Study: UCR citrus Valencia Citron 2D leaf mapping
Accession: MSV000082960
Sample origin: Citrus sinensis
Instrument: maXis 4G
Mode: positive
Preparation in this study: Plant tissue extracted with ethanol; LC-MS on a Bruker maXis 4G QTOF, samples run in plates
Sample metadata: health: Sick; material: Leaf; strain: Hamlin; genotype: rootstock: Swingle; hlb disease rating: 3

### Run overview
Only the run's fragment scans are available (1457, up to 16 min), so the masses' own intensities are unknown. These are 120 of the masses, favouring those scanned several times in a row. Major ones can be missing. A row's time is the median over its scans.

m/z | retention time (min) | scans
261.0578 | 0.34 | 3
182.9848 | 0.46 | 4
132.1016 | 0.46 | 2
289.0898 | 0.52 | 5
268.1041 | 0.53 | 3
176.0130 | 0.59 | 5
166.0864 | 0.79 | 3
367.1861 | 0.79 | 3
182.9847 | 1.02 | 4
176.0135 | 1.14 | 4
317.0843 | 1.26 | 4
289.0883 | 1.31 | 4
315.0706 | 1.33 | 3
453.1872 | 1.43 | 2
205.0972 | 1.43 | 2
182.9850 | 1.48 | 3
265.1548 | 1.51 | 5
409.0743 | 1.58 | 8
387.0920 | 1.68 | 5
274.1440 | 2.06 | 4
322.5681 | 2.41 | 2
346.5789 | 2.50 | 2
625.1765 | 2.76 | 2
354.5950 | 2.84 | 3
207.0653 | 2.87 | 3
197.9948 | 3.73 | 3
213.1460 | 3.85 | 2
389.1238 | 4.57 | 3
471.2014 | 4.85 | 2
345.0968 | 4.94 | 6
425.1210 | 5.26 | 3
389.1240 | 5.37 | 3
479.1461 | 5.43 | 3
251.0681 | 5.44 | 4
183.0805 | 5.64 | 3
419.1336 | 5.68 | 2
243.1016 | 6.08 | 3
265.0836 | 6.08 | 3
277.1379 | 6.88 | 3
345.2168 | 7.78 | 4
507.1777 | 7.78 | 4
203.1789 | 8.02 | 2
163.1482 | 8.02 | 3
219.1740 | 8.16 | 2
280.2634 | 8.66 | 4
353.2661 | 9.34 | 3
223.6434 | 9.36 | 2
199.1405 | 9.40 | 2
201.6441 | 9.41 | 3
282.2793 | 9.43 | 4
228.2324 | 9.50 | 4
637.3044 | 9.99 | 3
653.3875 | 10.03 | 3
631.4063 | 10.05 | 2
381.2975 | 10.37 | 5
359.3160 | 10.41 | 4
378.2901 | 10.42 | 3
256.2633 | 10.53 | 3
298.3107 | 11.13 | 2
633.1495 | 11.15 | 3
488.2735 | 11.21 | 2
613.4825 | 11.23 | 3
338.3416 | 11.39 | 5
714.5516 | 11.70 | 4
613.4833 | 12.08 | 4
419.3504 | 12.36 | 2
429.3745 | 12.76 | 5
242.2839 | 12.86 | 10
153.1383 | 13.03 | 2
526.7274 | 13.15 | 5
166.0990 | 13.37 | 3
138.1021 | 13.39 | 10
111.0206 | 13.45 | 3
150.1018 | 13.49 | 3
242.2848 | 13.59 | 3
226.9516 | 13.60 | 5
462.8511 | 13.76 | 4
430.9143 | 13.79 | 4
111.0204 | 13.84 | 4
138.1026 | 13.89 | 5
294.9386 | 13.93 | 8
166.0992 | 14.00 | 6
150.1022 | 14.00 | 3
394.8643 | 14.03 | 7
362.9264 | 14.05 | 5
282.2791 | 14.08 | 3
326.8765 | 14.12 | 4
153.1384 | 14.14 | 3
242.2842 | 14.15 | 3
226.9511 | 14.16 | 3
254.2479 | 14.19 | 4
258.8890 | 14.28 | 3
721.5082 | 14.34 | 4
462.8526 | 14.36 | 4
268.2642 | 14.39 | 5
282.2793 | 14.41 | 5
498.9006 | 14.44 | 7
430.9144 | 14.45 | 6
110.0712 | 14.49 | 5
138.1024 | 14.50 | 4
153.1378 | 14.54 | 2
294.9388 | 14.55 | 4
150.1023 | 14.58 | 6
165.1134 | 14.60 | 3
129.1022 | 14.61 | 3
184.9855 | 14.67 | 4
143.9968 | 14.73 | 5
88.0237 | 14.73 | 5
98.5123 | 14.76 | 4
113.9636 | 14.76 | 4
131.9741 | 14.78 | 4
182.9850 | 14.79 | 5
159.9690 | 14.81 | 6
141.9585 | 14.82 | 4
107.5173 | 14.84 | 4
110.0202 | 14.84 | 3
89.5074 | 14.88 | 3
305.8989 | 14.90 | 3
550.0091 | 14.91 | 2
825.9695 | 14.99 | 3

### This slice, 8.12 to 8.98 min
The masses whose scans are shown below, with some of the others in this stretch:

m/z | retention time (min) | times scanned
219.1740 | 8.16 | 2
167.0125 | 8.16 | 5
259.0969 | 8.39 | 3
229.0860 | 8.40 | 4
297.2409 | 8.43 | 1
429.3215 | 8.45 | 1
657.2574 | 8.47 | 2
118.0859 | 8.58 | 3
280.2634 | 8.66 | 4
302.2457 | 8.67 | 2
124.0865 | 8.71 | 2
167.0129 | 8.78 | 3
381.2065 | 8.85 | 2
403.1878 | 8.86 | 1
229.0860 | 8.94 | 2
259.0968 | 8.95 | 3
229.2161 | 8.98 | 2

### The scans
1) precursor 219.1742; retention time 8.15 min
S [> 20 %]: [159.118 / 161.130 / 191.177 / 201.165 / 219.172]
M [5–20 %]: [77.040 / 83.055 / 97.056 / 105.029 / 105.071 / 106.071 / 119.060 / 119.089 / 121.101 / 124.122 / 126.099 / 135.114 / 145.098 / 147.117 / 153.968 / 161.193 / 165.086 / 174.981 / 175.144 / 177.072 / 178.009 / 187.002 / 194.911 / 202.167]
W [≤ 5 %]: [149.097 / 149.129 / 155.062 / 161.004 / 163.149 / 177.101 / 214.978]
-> Composition C15H23O+; not identified further.

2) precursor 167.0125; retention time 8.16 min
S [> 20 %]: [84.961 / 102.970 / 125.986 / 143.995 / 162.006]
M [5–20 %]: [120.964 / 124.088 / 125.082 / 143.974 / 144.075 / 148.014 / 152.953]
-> Likely inorganic or metal-containing ion. Confidence 0.80.

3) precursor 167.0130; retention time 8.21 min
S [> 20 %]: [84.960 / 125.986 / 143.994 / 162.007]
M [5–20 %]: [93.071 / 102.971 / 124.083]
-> Likely inorganic or metal-containing ion. Confidence 0.80.

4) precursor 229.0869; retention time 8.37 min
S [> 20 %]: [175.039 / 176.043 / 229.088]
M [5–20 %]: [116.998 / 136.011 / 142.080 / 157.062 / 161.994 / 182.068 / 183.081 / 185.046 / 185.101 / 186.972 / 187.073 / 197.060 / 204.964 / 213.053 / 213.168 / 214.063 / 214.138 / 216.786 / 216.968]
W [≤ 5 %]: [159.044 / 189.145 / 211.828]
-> Precursor loses CH4O to 197.060, CH2O2 to 183.081.

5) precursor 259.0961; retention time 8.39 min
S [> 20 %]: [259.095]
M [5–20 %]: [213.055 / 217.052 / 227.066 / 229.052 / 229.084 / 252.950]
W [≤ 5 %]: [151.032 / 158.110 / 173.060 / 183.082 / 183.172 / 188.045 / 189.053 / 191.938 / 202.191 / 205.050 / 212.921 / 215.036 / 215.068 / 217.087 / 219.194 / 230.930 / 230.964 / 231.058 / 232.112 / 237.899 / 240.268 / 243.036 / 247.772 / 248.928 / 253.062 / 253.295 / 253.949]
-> Tentative composition C15H15O4+.

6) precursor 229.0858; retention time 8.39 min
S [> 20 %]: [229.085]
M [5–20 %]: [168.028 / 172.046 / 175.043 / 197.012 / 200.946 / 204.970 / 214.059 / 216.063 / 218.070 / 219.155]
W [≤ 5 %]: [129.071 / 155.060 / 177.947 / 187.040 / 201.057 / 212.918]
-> Composition C14H13O3+; not identified further. A better scan would help confirm this.

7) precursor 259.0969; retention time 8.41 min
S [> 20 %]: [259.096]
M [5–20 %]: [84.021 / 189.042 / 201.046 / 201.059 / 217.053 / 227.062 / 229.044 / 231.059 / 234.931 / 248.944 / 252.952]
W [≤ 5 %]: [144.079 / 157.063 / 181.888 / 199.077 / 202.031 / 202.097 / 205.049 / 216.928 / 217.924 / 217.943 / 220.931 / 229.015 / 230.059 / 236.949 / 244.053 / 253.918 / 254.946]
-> Tentative composition C15H15O4+.

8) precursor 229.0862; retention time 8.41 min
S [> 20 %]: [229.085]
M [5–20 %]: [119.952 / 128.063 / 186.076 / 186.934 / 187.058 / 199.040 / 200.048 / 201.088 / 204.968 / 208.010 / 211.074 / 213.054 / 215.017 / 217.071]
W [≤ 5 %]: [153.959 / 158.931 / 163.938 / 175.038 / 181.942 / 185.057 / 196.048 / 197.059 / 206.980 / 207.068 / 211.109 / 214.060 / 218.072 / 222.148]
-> Tentative composition C14H13O3+.

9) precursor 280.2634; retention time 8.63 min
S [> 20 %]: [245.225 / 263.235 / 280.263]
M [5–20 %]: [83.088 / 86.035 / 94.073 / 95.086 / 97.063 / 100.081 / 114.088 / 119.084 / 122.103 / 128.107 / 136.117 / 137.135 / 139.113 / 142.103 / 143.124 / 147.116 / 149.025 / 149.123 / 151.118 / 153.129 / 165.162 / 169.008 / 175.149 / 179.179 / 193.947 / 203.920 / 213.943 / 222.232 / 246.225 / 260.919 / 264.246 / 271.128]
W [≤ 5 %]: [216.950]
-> A weak lead: FA 18:2 amide, C18H33NO, [M+H]+. Confidence 0.56.
Peaks:
- 95.086 = C7H11+ (loss of C11H23NO)
- 97.063 = C6H9O+ (loss of C12H25N)
- 119.084 = C9H11+
- 128.107 = C7H14NO+ (loss of C11H20)
- 147.116 = C11H15+
- 179.179 = C13H23+ (loss of C5H11NO)
- 245.225 = C18H29+ (loss of H2O + NH3)
- 263.235 = C18H31O+ (loss of NH3)
- 280.263 = C18H34NO+ precursor

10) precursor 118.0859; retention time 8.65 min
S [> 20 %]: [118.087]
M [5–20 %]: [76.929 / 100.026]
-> Tentative composition C5H12NO2+. A better scan would help confirm this.

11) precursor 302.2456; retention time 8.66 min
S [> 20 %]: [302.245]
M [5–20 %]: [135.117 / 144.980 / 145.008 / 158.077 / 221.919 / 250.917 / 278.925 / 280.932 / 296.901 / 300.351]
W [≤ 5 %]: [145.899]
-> Comes out with scan 9, and together they fit one molecule, C18H33NO, as [M+H]+ there and [M+Na]+ here. So this ion is probably C18H33NNaO+.

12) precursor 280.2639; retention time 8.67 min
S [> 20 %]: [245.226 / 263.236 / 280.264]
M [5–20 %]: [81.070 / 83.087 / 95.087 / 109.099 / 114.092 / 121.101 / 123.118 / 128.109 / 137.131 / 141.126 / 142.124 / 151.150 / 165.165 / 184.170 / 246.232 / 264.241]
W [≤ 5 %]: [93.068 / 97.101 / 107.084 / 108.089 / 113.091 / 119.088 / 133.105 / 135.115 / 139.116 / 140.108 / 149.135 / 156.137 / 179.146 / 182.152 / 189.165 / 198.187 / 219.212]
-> A weak lead: FA 18:2 amide, C18H33NO, [M+H]+. Confidence 0.63.
Peaks:
- 81.070 = C6H9+ (loss of C12H25NO)
- 83.087 = C6H11+ (loss of C12H23NO)
- 93.068 = C7H9+ (loss of C11H25NO)
- 95.087 = C7H11+ (loss of C11H23NO)
- 97.101 = C7H13+ (loss of C11H21NO)
- 114.092 = C6H12NO+ (loss of C12H22)
- 121.101 = C9H13+ (loss of C9H21NO)
- 123.118 = C9H15+ (loss of C9H19NO)
- 137.131 = C10H17+ (loss of C8H17NO)
- 140.108 = C8H14NO+ (loss of C10H20)
- 141.126 = C9H17O+ (loss of C9H17N)
- 156.137 = C9H18NO+ (loss of C9H16)
- 165.165 = C12H21+ (loss of C6H13NO)
- 182.152 = C11H20NO+ (loss of C7H14)
- 184.170 = C11H22NO+ (loss of C7H12)
- 198.187 = C12H24NO+ (loss of C6H10)
- 219.212 = C16H27+ (loss of C2H7NO)
- 245.226 = C18H29+ (loss of H2O + NH3)
- 263.236 = C18H31O+ (loss of NH3)
- 280.264 = C18H34NO+ precursor

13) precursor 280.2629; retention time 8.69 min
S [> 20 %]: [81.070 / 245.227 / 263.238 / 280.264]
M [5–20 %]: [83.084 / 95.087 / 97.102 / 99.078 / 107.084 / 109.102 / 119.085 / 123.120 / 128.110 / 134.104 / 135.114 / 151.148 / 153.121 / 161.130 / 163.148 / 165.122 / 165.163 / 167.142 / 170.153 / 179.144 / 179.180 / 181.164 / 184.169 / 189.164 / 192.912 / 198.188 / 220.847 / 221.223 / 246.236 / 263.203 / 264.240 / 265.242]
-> Composition C18H34NO+; not identified further. Confidence 1.00.
Peaks:
- 81.070 = C6H9+ (loss of C12H25NO)
- 83.084 = C6H11+ (loss of C12H23NO)
- 95.087 = C7H11+ (loss of C11H23NO)
- 97.102 = C7H13+ (loss of C11H21NO)
- 107.084 = C8H11+ (loss of C10H23NO)
- 109.102 = C8H13+ (loss of C10H21NO)
- 119.085 = C9H11+
- 151.148 = C11H19+ (loss of C7H15NO)
- 163.148 = C12H19+ (loss of C6H15NO)
- 165.163 = C12H21+ (loss of C6H13NO)
- 167.142 = C11H19O+ (loss of C7H15N)
- 170.153 = C10H20NO+ (loss of C8H14)
- 179.144 = C12H19O+ (loss of C6H15N)
- 179.180 = C13H23+ (loss of C5H11NO)
- 184.169 = C11H22NO+ (loss of C7H12)
- 245.227 = C18H29+ (loss of H2O + NH3)
- 263.238 = C18H31O+ (loss of NH3)
- 280.264 = C18H34NO+ precursor

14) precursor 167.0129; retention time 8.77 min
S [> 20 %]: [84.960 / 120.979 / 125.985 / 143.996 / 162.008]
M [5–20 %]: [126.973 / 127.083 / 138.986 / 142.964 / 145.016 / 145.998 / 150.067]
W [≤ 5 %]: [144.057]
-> Likely inorganic or metal-containing ion. Confidence 0.80.

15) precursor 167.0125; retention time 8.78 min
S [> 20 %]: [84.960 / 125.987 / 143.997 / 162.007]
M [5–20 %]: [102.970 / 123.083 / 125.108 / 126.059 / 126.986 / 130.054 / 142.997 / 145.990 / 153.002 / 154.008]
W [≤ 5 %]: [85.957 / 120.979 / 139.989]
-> Likely inorganic or metal-containing ion. Confidence 0.80.

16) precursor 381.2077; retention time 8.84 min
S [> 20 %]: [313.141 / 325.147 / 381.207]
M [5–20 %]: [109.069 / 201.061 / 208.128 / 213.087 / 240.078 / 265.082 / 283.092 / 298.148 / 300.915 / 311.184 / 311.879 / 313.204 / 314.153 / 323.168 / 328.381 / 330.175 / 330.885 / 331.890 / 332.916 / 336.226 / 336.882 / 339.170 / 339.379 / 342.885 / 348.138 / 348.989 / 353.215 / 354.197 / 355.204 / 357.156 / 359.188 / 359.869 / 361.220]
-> Tentative composition C24H29O4+. A better scan would help confirm this.

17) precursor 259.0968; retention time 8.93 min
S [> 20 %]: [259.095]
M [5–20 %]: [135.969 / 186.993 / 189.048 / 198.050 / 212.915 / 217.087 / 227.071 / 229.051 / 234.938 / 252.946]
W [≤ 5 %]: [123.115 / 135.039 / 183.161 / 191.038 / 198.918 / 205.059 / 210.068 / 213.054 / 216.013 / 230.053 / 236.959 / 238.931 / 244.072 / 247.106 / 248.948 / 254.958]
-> Tentative composition C15H15O4+.

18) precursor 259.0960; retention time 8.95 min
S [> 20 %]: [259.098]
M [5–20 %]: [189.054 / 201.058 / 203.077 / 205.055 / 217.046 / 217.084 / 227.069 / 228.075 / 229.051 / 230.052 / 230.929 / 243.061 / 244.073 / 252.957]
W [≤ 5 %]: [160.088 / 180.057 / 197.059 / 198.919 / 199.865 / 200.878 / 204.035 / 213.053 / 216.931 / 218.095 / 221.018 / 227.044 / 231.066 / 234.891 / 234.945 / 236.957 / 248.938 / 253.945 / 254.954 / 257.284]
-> Composition C15H15O4+; not identified further.

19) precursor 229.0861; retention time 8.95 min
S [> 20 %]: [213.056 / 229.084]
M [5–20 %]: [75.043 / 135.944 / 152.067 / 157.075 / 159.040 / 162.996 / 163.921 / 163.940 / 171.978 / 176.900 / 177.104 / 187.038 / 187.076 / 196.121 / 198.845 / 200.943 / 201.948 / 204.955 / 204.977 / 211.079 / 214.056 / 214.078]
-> Ion C14H13O3+, likely [M+H]+ of C14H12O3; structure open.

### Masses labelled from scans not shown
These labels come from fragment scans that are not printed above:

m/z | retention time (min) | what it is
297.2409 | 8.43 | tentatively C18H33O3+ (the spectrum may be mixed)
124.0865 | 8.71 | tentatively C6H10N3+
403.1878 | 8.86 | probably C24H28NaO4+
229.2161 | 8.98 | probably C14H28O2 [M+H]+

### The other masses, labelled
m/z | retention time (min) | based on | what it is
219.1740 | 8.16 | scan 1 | probably C15H23O+
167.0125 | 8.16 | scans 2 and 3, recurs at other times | probably an inorganic or metal-containing ion (perhaps background, or a peak's tail)
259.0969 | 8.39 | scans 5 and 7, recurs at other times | tentatively C15H15O4+ (perhaps background, or a peak's tail)
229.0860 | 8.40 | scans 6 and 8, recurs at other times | probably C14H13O3+ (perhaps background, or a peak's tail)
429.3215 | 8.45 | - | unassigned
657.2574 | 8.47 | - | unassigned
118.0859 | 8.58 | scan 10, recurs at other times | tentatively C5H12NO2+ (perhaps background, or a peak's tail)
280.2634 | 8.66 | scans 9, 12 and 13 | tentatively FA 18:2 amide, C18H33NO [M+H]+
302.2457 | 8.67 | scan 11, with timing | probably [M+Na]+ of the molecule that gives 280.2634 (tentatively FA 18:2 amide)
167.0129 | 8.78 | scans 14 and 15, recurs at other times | probably an inorganic or metal-containing ion (perhaps background, or a peak's tail)
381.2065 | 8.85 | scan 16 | tentatively C24H29O4+
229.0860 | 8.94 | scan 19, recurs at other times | probably C14H12O3 [M+H]+ (perhaps background, or a peak's tail)
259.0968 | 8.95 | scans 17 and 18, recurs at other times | tentatively C15H15O4+ (perhaps background, or a peak's tail)

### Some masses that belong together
- At 8.66 min, 2 masses probably come from one molecule, tentatively FA 18:2 amide (C18H33NO): 280.2634 [M+H]+ and 302.2457 [M+Na]+.